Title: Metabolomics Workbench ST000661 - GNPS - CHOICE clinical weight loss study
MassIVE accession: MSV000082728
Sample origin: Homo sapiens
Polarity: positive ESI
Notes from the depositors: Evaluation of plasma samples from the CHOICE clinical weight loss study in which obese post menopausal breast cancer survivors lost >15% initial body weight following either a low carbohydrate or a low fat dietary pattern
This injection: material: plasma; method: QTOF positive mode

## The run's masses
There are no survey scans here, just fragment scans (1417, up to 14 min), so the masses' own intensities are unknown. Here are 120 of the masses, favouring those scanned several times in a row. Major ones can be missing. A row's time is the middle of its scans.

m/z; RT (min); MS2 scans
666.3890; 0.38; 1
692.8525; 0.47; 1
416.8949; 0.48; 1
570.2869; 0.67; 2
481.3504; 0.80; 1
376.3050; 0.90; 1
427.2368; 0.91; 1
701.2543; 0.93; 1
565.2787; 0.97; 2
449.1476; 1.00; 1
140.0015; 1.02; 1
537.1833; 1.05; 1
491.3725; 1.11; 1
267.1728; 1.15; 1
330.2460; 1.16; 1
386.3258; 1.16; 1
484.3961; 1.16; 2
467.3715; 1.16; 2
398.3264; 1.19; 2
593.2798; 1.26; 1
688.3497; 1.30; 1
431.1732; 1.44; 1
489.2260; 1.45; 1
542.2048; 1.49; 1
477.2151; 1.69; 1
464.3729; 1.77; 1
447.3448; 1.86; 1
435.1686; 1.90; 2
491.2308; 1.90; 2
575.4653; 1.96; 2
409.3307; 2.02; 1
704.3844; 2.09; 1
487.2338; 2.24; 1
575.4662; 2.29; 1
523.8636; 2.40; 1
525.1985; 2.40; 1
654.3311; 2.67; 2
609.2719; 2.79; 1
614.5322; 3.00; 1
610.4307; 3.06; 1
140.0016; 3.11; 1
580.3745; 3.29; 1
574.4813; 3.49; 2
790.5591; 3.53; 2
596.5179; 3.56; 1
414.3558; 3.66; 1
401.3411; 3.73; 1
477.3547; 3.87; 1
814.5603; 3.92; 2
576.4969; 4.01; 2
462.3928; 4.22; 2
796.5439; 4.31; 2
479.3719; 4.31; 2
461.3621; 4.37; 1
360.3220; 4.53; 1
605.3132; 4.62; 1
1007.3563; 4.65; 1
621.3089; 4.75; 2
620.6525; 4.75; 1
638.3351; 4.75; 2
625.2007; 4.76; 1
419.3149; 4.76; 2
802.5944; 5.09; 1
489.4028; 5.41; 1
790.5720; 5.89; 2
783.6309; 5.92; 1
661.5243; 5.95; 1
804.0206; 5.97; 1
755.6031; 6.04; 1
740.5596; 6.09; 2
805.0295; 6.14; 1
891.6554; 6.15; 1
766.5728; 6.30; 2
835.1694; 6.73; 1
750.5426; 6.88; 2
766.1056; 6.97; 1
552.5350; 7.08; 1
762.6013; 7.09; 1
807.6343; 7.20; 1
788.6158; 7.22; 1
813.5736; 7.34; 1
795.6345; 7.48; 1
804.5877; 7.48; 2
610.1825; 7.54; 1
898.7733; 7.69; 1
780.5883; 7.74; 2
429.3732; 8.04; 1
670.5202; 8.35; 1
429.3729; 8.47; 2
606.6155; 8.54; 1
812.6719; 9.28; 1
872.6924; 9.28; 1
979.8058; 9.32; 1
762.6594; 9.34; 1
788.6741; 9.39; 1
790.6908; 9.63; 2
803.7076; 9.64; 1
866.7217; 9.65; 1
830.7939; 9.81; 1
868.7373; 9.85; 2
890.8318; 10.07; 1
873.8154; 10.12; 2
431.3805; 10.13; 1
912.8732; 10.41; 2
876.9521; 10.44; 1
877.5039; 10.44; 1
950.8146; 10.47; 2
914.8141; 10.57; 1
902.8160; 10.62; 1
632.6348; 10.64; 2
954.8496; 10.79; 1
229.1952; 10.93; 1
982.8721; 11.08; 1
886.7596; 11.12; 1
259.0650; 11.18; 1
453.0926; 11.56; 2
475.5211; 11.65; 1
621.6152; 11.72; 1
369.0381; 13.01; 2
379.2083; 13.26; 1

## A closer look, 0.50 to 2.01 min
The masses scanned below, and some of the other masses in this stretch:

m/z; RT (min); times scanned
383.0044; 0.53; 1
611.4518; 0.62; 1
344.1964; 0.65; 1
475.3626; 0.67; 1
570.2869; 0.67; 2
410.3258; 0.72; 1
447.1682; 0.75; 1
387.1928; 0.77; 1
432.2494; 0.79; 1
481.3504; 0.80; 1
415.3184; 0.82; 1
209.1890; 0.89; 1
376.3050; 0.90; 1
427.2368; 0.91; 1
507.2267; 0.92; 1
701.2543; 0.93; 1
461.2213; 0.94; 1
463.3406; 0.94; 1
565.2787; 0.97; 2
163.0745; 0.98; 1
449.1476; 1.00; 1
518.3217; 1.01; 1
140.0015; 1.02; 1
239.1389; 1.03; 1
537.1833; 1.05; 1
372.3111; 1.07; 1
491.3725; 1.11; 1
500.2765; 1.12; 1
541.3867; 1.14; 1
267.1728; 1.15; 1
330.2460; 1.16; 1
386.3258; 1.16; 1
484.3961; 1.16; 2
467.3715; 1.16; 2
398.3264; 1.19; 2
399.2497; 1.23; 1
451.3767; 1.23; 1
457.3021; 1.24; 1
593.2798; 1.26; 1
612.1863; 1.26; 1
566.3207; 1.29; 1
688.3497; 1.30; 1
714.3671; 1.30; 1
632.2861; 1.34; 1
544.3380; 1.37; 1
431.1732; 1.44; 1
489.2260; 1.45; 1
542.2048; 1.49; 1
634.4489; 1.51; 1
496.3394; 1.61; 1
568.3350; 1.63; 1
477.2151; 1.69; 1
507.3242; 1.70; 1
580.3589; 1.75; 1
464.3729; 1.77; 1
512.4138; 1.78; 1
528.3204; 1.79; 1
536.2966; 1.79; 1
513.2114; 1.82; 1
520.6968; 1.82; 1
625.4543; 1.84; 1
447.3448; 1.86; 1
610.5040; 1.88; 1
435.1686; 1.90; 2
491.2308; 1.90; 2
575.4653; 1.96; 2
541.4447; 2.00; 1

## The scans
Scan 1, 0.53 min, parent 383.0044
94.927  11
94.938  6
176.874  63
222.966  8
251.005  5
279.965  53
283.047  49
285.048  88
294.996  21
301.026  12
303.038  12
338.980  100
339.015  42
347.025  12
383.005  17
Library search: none. Formula: undetermined. Precursor loses CO2 to 339.015.

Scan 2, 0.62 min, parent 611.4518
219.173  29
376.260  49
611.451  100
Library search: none. Formula candidates: C36H59N4O4+ 0.10.

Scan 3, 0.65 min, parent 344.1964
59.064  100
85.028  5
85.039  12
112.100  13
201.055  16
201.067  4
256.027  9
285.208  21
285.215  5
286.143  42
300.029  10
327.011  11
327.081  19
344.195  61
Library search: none. Formula: undetermined. By mass alone: 85.039 C3H5N2O+, 85.028 C4H5O2+.

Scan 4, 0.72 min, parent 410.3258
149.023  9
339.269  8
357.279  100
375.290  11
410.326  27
Assigned product ions: 375.290 C24H39O3+, 357.279 C24H37O2+, 339.269 C24H35O+, 149.023 C8H5O3+. [M+NH4]+ of C24H40O4: ChenoDeoxyCholic acid, CC(CCC(=O)O)C1CCC2C3C(O)CC4CC(O)CCC4(C)C3CCC12C, or an isomer much like it. Likely class: Steroids and steroid derivatives.

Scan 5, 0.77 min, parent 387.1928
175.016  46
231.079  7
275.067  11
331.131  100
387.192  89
Fragment formulas: 331.131 C15H24O6P+, 175.016 C6H8O4P+. Best ion formula, uncertain: C19H32O6P+.

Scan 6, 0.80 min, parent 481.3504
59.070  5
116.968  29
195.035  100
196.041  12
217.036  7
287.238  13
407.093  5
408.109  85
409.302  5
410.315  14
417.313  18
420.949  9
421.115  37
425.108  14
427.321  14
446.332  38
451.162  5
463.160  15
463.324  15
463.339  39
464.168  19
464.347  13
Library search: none. Formula: undetermined. Precursor loses H2O to 463.339, 3 H2O to 427.321.

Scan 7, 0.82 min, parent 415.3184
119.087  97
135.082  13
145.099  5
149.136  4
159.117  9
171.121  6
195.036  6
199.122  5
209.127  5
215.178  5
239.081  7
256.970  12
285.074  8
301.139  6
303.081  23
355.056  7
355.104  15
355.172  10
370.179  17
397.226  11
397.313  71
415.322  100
Best ion formula, uncertain: C27H43O3+. A better scan would help confirm this.

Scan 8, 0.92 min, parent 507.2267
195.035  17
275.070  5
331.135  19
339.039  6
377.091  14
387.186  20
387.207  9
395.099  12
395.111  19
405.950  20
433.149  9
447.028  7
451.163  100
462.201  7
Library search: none. Formula candidates: C18H36N4NaO11+ 0.08.

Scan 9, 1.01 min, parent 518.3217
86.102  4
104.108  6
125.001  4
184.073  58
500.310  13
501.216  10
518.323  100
Assigned ions: 184.073 C5H15NO4P+, 125.001 C2H6O4P+. LPC 18:3, C26H48NO7P, [M+H]+; lysophosphatidylcholine by its class-specific fragments. The chain is known only by its carbons and double bonds.

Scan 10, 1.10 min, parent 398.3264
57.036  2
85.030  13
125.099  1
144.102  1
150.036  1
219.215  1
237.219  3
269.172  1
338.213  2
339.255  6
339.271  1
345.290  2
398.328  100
Best ion formula, uncertain: C23H44NO4+. A better scan would help confirm this.

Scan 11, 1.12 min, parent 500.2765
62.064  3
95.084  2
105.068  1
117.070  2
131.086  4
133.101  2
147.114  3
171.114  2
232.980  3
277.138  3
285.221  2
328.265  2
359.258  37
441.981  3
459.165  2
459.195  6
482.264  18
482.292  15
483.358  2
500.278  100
Fragment formulas: 359.258 C23H35O3+, 285.221 C20H29O+, 131.086 C10H11+. Lipid: LPE 20:5 (C25H42NO7P, [M+H]+). Double-bond position and branching are not determined.

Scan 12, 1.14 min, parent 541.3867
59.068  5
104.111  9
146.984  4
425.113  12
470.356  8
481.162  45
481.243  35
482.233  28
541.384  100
Best ion formula, uncertain: C32H54NaO5+. This ion alone may not settle the call.

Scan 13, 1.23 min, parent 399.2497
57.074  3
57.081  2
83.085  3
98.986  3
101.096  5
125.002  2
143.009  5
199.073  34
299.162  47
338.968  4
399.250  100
Assigned ions: 299.162 C12H28O6P+, 199.073 C6H16O5P+, 101.096 C6H13O+, 83.085 C6H11+. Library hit: Tri(butoxyethyl)phosphate; C18H39O7P; [M+H]+; CCCCOCCOP(=O)(OCCOCCCC)OCCOCCCC. Compound class: Organic acids and derivatives / Organic phosphoric acids and derivatives.

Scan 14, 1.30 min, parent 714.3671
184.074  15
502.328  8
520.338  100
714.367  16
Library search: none. Formula candidates: C33H57NNaO14+ 0.33; C35H56NO14+ 0.16.

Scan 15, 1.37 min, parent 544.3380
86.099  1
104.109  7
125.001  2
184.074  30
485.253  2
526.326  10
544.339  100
The ion is C26H52NNaO7P+. Likely class: Glycerophospholipids. This ion alone may not settle the call.

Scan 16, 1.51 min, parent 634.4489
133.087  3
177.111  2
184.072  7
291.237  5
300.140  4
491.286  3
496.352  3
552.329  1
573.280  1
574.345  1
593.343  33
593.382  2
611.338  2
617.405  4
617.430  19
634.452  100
Best ion formula, uncertain: C33H64NO10+. A better scan would help confirm this.

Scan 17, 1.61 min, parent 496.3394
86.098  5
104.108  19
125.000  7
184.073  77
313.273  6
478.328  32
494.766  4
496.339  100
Assigned product ions: 478.328 C24H49NO6P+, 313.273 C19H37O3+, 184.073 C5H15NO4P+, 125.000 C2H6O4P+. Level 3: LPC 16:0 | C24H50NO7P | [M+H]+.

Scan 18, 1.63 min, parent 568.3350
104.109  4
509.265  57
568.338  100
C28H52NNaO7P+; most likely C28H52NO7P as [M+Na]+. No structure assigned. Likely class: Glycerophospholipids.

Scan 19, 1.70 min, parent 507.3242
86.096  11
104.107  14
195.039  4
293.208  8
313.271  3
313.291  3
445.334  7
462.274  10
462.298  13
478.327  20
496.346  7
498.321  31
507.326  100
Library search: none. Formula: undetermined. By mass alone: 104.107 C5H14NO+, 86.096 C5H12N+.

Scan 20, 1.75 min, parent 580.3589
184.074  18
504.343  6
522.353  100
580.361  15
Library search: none. Formula candidates: C28H55NO9P+ 0.32.

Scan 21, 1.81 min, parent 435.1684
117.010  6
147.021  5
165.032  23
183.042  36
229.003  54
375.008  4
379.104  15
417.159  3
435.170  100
Assigned product ions: 229.003 C5H11O6P2+, 165.032 C5H10O4P+, 147.021 C5H8O3P+. C19H33O7P2+; most likely C19H32O7P2 as [M+H]+. No structure assigned. Likely class: Benzene and substituted derivatives.
Possible structures for C19H32O7P2 [M+H]+ (probability): 20% CC(C)(C)c1ccc(OP2OCC(CO)(COP(O)O)CO2)c(C(C)(C)C)c1 (in silico); 80% something else

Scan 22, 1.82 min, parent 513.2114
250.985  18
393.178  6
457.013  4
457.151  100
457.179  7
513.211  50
Best ion formula, uncertain: C28H33O9+. A better scan would help confirm this.
Possible structures for C28H32O9 [M+H]+ (probability): 33% COc1c(O)cc2oc(-c3cc(CCC(C)COC=O)c4c(c3)CCC(C)(C)O4)c(OC)c(=O)c2c1O; 67% something else

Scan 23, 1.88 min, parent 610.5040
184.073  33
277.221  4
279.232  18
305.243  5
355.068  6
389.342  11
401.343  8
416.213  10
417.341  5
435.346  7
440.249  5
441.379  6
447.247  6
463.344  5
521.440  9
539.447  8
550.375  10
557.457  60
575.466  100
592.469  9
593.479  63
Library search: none. Formula candidates: C36H68NO6+ 0.87. If right, neutral C36H64O6, [M+NH4]+. Under C36H68NO6+: fragments: 593.479 C36H65O6+, 575.466 C36H63O5+, 557.457 C36H61O4+. Precursor loses NH3 to 593.479, H2O + NH3 to 575.466.

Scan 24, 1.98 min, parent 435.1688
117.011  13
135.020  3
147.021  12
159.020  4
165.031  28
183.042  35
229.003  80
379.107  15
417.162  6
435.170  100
C19H33O7P2+; most likely C19H32O7P2 as [M+H]+. No structure assigned. Likely class: Benzene and substituted derivatives.
Possible structures for C19H32O7P2 [M+H]+ (probability): 20% CC(C)(C)c1ccc(OP2OCC(CO)(COP(O)O)CO2)c(C(C)(C)C)c1 (in silico); 80% something else

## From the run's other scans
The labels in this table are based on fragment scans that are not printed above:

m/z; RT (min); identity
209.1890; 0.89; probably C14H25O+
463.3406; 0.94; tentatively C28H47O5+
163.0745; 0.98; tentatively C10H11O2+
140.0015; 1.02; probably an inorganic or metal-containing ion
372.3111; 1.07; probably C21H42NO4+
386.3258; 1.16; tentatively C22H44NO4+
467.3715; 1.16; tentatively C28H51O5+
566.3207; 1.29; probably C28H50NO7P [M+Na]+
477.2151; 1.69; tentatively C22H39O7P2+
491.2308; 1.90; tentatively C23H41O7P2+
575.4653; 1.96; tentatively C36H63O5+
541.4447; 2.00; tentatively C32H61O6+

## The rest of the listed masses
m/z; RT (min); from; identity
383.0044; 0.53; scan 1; unlabelled
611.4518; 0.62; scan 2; unlabelled
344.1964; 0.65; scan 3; unlabelled
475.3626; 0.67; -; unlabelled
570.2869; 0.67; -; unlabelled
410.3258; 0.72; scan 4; ChenoDeoxyCholic acid or an isomer, C24H40O4 [M+NH4]+
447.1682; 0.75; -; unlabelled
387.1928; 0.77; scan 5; tentatively C19H32O6P+
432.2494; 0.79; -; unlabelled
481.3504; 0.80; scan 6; unlabelled
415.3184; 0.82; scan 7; tentatively C27H43O3+
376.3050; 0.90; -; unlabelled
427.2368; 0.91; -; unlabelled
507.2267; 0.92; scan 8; unlabelled
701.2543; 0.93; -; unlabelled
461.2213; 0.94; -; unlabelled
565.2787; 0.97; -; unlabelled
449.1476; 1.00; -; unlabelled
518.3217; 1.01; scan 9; LPC 18:3, C26H48NO7P [M+H]+
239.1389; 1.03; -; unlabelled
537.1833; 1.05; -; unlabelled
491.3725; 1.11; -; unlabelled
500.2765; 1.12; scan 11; LPE 20:5, C25H42NO7P [M+H]+
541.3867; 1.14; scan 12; tentatively C32H54NaO5+
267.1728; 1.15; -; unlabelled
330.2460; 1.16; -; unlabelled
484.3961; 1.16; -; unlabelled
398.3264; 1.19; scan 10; tentatively C23H44NO4+
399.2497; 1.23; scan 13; putatively Tri(butoxyethyl)phosphate, C18H39O7P [M+H]+, usually a lab contaminant
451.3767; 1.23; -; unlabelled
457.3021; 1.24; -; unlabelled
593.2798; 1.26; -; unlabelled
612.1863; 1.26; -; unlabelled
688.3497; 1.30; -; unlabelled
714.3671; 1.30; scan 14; unlabelled
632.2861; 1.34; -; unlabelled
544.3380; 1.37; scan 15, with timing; probably C26H52NNaO7P+, though it may just be [M+H]+ of the molecule that gives 566.3207 (C28H50NO7P)
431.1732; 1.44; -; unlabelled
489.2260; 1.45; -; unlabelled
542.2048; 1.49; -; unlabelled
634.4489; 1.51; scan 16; tentatively C33H64NO10+
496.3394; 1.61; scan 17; LPC 16:0, C24H50NO7P [M+H]+
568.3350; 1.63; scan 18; probably C28H52NO7P [M+Na]+
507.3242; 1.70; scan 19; unlabelled
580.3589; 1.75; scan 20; unlabelled
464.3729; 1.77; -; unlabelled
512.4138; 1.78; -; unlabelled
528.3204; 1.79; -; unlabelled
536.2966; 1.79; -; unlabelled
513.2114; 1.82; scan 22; tentatively C28H33O9+
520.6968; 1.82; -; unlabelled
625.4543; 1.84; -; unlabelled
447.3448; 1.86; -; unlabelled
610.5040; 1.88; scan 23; unlabelled
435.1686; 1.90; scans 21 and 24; probably C19H32O7P2 [M+H]+